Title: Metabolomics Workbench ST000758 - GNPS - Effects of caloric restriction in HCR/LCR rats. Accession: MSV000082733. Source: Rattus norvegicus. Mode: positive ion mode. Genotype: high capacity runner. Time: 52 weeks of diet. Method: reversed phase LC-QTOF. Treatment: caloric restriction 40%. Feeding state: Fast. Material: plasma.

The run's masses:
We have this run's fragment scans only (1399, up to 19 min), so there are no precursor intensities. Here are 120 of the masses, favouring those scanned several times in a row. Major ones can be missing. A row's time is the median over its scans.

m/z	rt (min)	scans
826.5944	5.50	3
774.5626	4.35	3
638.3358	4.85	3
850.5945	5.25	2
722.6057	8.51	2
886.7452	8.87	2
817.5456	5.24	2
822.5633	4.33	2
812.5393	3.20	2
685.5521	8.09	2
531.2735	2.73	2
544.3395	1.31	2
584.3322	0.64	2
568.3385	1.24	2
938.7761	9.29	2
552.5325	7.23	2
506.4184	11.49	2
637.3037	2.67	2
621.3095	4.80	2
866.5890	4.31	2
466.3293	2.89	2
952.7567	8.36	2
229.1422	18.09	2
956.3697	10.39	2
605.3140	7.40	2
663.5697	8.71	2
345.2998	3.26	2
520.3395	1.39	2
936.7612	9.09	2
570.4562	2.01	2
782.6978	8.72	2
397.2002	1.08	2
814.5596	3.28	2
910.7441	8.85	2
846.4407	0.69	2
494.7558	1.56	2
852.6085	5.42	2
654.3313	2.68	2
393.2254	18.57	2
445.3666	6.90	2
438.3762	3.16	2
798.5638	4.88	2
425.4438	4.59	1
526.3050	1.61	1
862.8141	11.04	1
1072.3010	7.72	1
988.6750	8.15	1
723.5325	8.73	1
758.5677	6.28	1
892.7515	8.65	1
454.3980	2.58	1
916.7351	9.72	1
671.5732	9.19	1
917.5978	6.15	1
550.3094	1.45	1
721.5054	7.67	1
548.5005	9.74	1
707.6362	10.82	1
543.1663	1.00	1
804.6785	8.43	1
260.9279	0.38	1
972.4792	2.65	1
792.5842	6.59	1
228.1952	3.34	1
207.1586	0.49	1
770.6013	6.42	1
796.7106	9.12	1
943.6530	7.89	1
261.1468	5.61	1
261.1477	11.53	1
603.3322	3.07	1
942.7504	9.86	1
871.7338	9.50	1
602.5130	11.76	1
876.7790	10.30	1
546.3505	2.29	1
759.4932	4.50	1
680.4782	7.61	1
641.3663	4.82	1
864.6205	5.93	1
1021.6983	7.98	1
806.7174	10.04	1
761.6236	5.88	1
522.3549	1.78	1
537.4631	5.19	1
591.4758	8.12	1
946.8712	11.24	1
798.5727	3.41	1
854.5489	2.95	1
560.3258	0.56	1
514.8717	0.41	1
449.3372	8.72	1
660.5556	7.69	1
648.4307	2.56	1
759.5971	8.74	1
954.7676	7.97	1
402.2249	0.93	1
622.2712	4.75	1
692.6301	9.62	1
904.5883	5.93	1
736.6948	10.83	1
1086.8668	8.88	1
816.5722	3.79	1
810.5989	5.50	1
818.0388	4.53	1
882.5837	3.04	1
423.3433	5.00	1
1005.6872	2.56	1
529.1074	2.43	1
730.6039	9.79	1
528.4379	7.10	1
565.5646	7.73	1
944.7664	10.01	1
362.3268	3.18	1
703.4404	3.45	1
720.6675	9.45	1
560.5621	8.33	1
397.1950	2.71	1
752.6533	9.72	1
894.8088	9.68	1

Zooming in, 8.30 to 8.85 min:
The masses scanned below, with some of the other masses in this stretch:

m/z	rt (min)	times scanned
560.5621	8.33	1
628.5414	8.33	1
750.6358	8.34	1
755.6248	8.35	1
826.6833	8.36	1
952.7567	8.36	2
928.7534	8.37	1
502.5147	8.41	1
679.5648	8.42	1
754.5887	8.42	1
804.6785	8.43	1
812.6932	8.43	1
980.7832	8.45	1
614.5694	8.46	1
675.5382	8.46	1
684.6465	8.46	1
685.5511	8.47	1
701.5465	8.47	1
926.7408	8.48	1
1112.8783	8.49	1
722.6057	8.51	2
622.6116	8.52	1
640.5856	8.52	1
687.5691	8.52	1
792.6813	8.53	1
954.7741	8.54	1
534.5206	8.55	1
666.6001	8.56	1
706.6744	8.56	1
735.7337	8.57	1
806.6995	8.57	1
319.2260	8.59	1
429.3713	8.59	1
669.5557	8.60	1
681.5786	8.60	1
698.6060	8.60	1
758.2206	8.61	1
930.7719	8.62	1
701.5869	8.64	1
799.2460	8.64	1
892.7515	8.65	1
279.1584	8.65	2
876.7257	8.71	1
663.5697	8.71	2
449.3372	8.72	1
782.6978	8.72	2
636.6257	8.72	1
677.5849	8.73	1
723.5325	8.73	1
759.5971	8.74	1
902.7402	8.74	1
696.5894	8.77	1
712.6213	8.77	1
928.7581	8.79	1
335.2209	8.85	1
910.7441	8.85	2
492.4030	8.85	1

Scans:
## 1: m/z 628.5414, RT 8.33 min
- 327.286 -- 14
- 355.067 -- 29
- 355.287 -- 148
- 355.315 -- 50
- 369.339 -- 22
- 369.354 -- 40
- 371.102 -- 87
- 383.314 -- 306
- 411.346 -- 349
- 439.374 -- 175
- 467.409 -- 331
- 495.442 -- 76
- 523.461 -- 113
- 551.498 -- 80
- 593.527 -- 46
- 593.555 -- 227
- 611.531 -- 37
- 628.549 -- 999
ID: Fragments: 467.409 C29H55O4+, 411.346 C25H47O4+, 383.314 C23H43O4+, 355.287 C21H39O4+. The ion is C37H74NO6+. (p = 1.00) Class: Glycerolipids.

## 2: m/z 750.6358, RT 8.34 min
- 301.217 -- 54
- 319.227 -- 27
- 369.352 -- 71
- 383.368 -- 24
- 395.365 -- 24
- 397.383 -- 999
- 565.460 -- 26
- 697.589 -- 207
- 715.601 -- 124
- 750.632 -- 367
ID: Precursor loses H2O + NH3 to 715.601. Candidate ion formulas, none certain: C49H84NO4+ 0.39.

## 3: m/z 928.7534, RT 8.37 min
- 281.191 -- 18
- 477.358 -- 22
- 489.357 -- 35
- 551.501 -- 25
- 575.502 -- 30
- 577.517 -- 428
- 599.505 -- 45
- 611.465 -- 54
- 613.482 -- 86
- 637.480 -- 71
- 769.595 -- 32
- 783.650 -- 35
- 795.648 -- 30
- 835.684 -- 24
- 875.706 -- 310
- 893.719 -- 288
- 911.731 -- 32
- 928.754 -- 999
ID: Precursor loses H2O + NH3 to 893.719. Assigned product ions: 893.719 C57H97O7+, 577.517 C37H69O4+. Ion formula probably C57H102NO8+.

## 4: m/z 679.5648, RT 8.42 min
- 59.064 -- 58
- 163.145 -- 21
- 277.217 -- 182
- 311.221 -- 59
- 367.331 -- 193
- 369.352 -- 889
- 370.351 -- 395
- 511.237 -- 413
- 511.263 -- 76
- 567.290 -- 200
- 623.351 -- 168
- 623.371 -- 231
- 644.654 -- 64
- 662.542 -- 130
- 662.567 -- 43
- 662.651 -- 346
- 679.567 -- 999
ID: Ion formula probably C45H75O4+. Another ion of the same compound would help confirm this.

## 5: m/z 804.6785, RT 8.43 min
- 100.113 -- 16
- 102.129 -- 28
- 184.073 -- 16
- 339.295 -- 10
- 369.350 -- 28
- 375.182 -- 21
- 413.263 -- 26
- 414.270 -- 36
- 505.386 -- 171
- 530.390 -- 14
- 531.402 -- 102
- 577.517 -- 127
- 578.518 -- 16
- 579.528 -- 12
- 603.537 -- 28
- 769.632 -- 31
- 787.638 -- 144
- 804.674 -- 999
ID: By mass alone: 102.129 C6H16N+, 100.113 C6H14N+.

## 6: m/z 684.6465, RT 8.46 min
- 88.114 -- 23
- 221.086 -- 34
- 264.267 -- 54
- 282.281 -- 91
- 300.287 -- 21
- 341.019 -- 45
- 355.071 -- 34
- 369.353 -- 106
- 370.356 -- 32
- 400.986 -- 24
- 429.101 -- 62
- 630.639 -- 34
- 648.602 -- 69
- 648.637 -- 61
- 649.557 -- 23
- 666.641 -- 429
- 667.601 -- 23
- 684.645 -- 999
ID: Precursor loses H2O to 666.641. Assigned ions: 666.641 C42H84NO4+, 648.637 C42H82NO3+, 369.353 C27H45+, 282.281 C18H36NO+, 88.114 C5H14N+. A weak lead: Cer 42:0;O4, C42H85NO5, [M+H]+. (p = 0.56)

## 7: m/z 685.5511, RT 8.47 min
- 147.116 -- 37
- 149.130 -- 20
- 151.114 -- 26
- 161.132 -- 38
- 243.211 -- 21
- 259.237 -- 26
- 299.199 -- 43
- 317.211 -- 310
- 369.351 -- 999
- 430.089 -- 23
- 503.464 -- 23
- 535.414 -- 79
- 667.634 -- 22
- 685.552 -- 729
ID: Assigned ions: 369.351 C27H45+, 317.211 C20H29O3+. Ion formula probably C47H73O3+. (p = 0.57).
Candidates, with the chance of each:
  CCCCCC(O)C=CC1C(=O)C=CC1CC=CCCCC(=O)OC1CCC2(C)C(=CCC3C2CCC2(C)C(C(C)CCCC(C)C)CCC32)C1 as [M+H-H2O]+ 12%
  CCCCCC=CC=C1C(=O)C=CC1CC=CCCCC(=O)OC1CCC2(C)C(=CCC3C2CCC2(C)C(C(C)CCCC(C)C)CCC32)C1 as [M+H]+ (in silico) 5%
  CCCCCC(O)C=CC1C(O)CC(=O)C1CC=CCCCC(=O)OC1CCC2(C)C(=CCC3C2CCC2(C)C(C(C)CCCC(C)C)CCC32)C1 as [M+H-2H2O]+ 5%
  none of these 78%

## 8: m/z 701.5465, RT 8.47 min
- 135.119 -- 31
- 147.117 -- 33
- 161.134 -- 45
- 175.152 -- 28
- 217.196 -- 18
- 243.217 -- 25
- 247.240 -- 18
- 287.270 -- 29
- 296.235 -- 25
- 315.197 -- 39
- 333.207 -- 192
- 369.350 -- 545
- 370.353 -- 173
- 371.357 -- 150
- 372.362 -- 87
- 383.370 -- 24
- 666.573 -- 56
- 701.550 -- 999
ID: Peaks explained: 369.350 C27H45+, 333.207 C20H29O4+, 161.134 C12H17+. Ion formula probably C47H73O4+. (p = 0.58).
Candidates for C47H72O4 [M+H]+, with the chance of each:
  CCCCC1CCC(c2ccc(OC(=O)CCC(=O)OC3CCC4(C)C(=CCC5C4CCC4(C)C(C(C)CCCC(C)C)CCC54)C3)cc2)CC1 8%
  CC(C)CCCC(C)C1CCC2C3CC=C4CC(OC(=O)CCCC=CCC5C=CC(=O)C5=CC=CCCCCCO)CCC4(C)C3CCC12C (in silico) 7%
  none of these 85%

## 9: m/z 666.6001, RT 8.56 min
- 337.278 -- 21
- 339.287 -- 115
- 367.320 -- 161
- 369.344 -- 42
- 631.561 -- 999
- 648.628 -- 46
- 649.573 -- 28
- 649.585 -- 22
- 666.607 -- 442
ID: Assigned product ions: 367.320 C23H43O3+, 339.287 C21H39O3+. The ion is C41H80NO5+.

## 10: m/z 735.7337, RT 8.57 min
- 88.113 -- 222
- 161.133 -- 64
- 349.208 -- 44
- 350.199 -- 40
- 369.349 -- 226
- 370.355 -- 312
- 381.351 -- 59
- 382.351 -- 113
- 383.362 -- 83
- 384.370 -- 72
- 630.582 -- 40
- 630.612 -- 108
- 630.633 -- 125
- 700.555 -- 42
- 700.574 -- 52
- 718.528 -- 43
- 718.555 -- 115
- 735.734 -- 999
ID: By mass alone: 88.113 C5H14N+. Candidate ion formulas, none certain: C47H95N2O3+ 0.09.

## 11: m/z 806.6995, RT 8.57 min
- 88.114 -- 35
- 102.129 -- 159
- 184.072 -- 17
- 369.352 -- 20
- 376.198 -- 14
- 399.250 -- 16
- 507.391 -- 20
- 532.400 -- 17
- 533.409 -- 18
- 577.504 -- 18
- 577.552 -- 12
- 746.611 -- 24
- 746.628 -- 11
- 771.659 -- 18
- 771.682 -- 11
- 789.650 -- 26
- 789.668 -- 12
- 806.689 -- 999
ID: By mass alone: 102.129 C6H16N+, 88.114 C5H14N+.

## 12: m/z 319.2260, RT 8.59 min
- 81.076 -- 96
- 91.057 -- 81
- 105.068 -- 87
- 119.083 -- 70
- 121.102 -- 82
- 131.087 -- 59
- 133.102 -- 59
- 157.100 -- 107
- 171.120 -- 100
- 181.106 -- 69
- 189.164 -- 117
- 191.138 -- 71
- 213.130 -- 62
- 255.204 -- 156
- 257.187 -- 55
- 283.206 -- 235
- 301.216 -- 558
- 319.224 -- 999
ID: Precursor loses H2O to 301.216, 2 H2O to 283.206. Candidate ion formulas, none certain: C20H31O3+ 0.76. Under C20H31O3+: peaks explained: 301.216 C20H29O2+, 283.206 C20H27O+, 189.164 C14H21+, 133.102 C10H13+, 131.087 C10H11+, 121.102 C9H13+.

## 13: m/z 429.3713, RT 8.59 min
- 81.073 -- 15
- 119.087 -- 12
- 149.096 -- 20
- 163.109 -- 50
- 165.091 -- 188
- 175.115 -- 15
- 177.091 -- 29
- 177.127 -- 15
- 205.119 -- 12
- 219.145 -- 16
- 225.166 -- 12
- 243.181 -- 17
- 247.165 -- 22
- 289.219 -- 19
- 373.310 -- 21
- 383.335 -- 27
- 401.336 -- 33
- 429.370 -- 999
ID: Fragments: 383.335 C27H43O+, 373.310 C25H41O2+, 177.091 C11H13O2+, 165.091 C10H13O2+. The ion is C29H49O2+. (p = 0.98). Class: Prenol lipids.
Candidates for C29H48O2 [M+H]+, with the chance of each:
  Cc1c(C)c2c(c(C)c1O)CCC(C)(C=CCC(C)CCCC(C)CCCC(C)C)O2 26%
  none of these 74%

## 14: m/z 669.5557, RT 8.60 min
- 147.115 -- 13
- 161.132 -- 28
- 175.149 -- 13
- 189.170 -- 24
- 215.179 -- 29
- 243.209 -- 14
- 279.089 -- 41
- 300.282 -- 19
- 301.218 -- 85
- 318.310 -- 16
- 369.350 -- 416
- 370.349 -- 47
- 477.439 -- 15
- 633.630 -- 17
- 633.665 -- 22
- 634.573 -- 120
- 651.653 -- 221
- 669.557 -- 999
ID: The ion is C42H78KO3+. Another ion of the same compound would help confirm this.

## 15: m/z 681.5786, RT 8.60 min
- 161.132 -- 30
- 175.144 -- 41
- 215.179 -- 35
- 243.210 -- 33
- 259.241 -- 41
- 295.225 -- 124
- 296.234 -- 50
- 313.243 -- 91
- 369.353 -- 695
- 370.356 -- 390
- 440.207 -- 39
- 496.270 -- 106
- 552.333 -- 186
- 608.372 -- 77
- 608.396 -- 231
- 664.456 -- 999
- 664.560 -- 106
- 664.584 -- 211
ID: Fragment formulas: 369.353 C27H45+, 295.225 C18H31O3+, 259.241 C19H31+. Ion formula probably C45H77O4+.

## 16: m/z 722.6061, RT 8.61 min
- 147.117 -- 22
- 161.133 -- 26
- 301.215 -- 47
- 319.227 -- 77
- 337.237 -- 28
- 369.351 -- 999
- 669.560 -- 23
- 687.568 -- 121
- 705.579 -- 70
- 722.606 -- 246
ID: Comes out with scan 6, and the two masses fit one molecule, C42H85NO5, as [M+H]+ there and [M+K]+ here. From this scan alone: Peaks explained: 687.568 C47H75O3+, 369.351 C27H45+, 319.227 C20H31O3+. Lipid CE 20:4;O2 (C47H76O4, [M+NH4]+); chains and positions are not fixed. (p = 0.93)

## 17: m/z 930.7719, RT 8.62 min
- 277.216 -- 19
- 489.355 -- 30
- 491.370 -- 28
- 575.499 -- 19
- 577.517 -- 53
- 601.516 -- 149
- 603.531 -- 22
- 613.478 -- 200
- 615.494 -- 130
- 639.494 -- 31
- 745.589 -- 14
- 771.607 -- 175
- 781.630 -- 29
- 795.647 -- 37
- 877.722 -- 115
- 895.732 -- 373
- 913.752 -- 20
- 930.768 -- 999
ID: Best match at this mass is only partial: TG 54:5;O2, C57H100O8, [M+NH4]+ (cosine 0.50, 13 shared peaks). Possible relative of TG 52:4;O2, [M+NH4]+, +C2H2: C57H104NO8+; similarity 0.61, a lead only.

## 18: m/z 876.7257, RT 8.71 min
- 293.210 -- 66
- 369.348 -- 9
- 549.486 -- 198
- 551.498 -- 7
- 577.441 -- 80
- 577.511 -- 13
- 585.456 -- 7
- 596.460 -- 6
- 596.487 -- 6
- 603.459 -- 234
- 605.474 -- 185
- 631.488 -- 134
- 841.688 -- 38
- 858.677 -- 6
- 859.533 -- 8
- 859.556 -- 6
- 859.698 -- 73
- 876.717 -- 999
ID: Fragment formulas: 859.698 C53H95O8+, 605.474 C37H65O6+, 603.459 C37H63O6+, 549.486 C35H65O4+. The ion is best explained as C53H98NO8+.

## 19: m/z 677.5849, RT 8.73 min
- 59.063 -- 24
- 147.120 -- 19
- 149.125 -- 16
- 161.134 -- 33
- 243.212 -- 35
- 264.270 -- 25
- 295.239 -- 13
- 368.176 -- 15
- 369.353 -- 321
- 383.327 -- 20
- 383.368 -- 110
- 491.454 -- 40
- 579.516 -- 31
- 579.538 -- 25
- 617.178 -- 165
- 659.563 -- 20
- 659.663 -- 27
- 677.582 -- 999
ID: Ion formula probably C46H77O3+. This scan alone may not settle the call. (p = 0.73).
Candidates for C46H76O3 [M+H]+, with the chance of each:
  CCCCCCc1oc(CCCCCCC(=O)OC2CCC3(C)C(=CCC4C3CCC3(C)C(C(C)CCCC(C)C)CCC43)C2)c(C)c1C 5%
  CCc1oc(CCCCCCCCCCC(=O)OC2CCC3(C)C(=CCC4C3CCC3(C)C(C(C)CCCC(C)C)CCC43)C2)c(C)c1C 4%
  CCCCCc1cc(C)c(CCCCCCCCC(=O)OC2CCC3(C)C(=CCC4C3CCC3(C)C(C(C)CCCC(C)C)CCC43)C2)o1 4%
  CCCCCc1oc(CCCCCCCC(=O)OC2CCC3(C)C(=CCC4C3CCC3(C)C(C(C)CCCC(C)C)CCC43)C2)c(C)c1C 3%
  none of these 84%

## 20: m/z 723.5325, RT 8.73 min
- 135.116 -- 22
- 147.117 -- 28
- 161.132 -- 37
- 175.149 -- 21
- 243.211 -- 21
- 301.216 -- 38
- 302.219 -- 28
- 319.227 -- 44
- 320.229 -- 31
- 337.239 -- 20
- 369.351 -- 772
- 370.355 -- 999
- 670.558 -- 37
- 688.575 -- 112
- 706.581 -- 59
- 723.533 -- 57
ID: Ion C47H72NaO4+, likely [M+Na]+ of C47H72O4; structure open. (p = 0.87) Class: Steroids and steroid derivatives. Another ion of the same compound would help confirm this.

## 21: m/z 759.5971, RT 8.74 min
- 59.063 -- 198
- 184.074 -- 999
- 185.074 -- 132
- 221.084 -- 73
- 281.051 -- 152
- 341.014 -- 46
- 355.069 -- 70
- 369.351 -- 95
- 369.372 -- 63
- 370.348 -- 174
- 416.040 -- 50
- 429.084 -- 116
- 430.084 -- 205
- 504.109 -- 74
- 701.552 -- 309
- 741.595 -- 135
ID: Precursor loses H2O to 741.595. Fragment formulas: 741.595 C42H82N2O6P+, 701.552 C40H78O7P+, 370.348 C26H44N+, 184.074 C5H15NO4P+. Ion C42H84N2O7P+, likely [M+H]+ of C42H83N2O7P; structure open. (p = 0.70)

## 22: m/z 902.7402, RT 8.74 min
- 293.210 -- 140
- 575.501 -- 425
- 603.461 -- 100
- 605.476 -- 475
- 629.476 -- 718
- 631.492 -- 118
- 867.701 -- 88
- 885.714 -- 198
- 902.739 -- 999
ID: Ion formula probably C55H100NO8+.

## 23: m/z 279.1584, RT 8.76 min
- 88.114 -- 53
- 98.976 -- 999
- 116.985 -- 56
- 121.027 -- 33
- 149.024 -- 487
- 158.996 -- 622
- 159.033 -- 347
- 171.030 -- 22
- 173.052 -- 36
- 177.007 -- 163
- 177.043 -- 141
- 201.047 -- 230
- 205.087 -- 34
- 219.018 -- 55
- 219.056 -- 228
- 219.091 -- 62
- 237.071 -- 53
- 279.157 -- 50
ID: Likely calcium adduct ion: CaC10H27N2O4+. (p = 0.73)

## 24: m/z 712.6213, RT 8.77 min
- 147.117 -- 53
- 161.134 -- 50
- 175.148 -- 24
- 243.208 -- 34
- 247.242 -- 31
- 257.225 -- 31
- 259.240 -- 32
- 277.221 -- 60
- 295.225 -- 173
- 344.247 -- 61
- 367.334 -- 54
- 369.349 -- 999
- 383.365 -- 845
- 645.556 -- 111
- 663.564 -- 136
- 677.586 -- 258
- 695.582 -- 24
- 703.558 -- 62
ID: Precursor loses H2O + NH3 to 677.586. Fragments: 677.586 C46H77O3+, 383.365 C28H47+, 369.349 C27H45+, 367.334 C27H43+, 295.225 C18H31O3+, 147.117 C11H15+. Ion formula probably C46H82NO4+. (p = 0.65).
Candidates for C46H78O4 [M+NH4]+, with the chance of each:
  CCCCCCCCC=CCCCCCCCC(=O)OC(=O)OC1CCC2(C)C(=CCC3C2CCC2(C)C(C(C)CCCC(C)C)CCC32)C1 26%
  CCCCCC=CC=CC(CCCCCCCC(=O)OC1CCC2(C)C(=CCC3C2CCC2(C)C(C(C)CCC(C)C(C)C)CCC32)C1)OO (in silico) 4%
  none of these 70%

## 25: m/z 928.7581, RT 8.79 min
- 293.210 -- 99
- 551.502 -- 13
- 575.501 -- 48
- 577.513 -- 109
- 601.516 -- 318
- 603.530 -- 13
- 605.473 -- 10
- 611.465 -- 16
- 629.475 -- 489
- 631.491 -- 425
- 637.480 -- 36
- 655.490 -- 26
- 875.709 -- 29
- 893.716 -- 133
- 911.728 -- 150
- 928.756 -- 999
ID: Fragments: 631.491 C39H67O6+, 629.475 C39H65O6+. The ion is C57H102NO8+. (p = 0.94)

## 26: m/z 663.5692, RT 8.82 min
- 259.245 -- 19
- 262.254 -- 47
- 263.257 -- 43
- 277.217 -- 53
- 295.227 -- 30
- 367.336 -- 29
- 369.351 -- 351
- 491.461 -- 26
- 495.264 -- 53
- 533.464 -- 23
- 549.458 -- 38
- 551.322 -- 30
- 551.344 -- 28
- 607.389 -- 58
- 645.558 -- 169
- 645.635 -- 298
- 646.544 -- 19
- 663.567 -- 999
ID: Fragments: 645.558 C45H73O2+, 369.351 C27H45+, 277.217 C18H29O2+. Ion C45H75O3+, likely [M+H]+ of C45H74O3; structure open. (p = 0.91) Class: Steroids and steroid derivatives.

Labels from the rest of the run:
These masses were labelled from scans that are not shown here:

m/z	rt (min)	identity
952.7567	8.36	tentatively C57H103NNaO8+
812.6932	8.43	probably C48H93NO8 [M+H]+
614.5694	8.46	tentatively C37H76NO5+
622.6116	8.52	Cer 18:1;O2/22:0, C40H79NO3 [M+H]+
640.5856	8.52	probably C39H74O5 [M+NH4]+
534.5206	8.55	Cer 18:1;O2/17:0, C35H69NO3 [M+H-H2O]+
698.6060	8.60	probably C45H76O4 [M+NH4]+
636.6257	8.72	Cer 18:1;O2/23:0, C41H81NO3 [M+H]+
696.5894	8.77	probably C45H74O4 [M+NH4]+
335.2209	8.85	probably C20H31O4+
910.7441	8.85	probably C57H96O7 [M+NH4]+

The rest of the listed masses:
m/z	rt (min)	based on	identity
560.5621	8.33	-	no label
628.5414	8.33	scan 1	C37H74NO6+
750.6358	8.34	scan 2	no label
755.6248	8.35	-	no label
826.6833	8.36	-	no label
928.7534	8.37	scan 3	tentatively C57H102NO8+
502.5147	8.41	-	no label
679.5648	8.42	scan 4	tentatively C45H75O4+
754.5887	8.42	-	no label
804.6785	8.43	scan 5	no label
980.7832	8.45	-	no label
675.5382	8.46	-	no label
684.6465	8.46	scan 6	tentatively Cer 42:0;O4, C42H85NO5 [M+H]+
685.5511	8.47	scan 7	tentatively C47H73O3+
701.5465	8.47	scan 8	tentatively C47H73O4+
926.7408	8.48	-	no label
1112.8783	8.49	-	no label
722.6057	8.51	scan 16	CE 20:4;O2, C47H76O4 [M+NH4]+
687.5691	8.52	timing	probably [M+H-H2O]+ of the molecule that gives 722.6057 (CE 20:4;O2)
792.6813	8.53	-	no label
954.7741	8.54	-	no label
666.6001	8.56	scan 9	probably C41H80NO5+
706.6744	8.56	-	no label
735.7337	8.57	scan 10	no label
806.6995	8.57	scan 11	no label
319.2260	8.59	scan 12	no label
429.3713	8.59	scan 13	C29H49O2+
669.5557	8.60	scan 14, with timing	probably C42H78KO3+, though it may just be [M+H-2H2O]+ of the molecule that gives 722.6057 (CE 20:4;O2)
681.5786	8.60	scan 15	tentatively C45H77O4+
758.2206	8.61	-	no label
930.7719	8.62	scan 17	no label
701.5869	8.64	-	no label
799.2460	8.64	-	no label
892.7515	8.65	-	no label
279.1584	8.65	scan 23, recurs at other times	probably a calcium adduct ion (perhaps background, or a peak's tail)
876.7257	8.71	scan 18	C53H98NO8+
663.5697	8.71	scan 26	probably C45H74O3 [M+H]+
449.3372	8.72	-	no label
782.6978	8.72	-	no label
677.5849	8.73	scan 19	tentatively C46H77O3+
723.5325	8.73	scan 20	probably C47H72O4 [M+Na]+
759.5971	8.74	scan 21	probably C42H83N2O7P [M+H]+
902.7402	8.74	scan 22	tentatively C55H100NO8+
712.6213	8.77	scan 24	tentatively C46H82NO4+
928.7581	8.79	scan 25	C57H102NO8+
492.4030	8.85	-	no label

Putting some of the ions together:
- At 8.51 min, 2 masses probably come from one molecule, CE 20:4;O2 (C47H76O4): 722.6057 [M+NH4]+ and 687.5691 [M+H-H2O]+.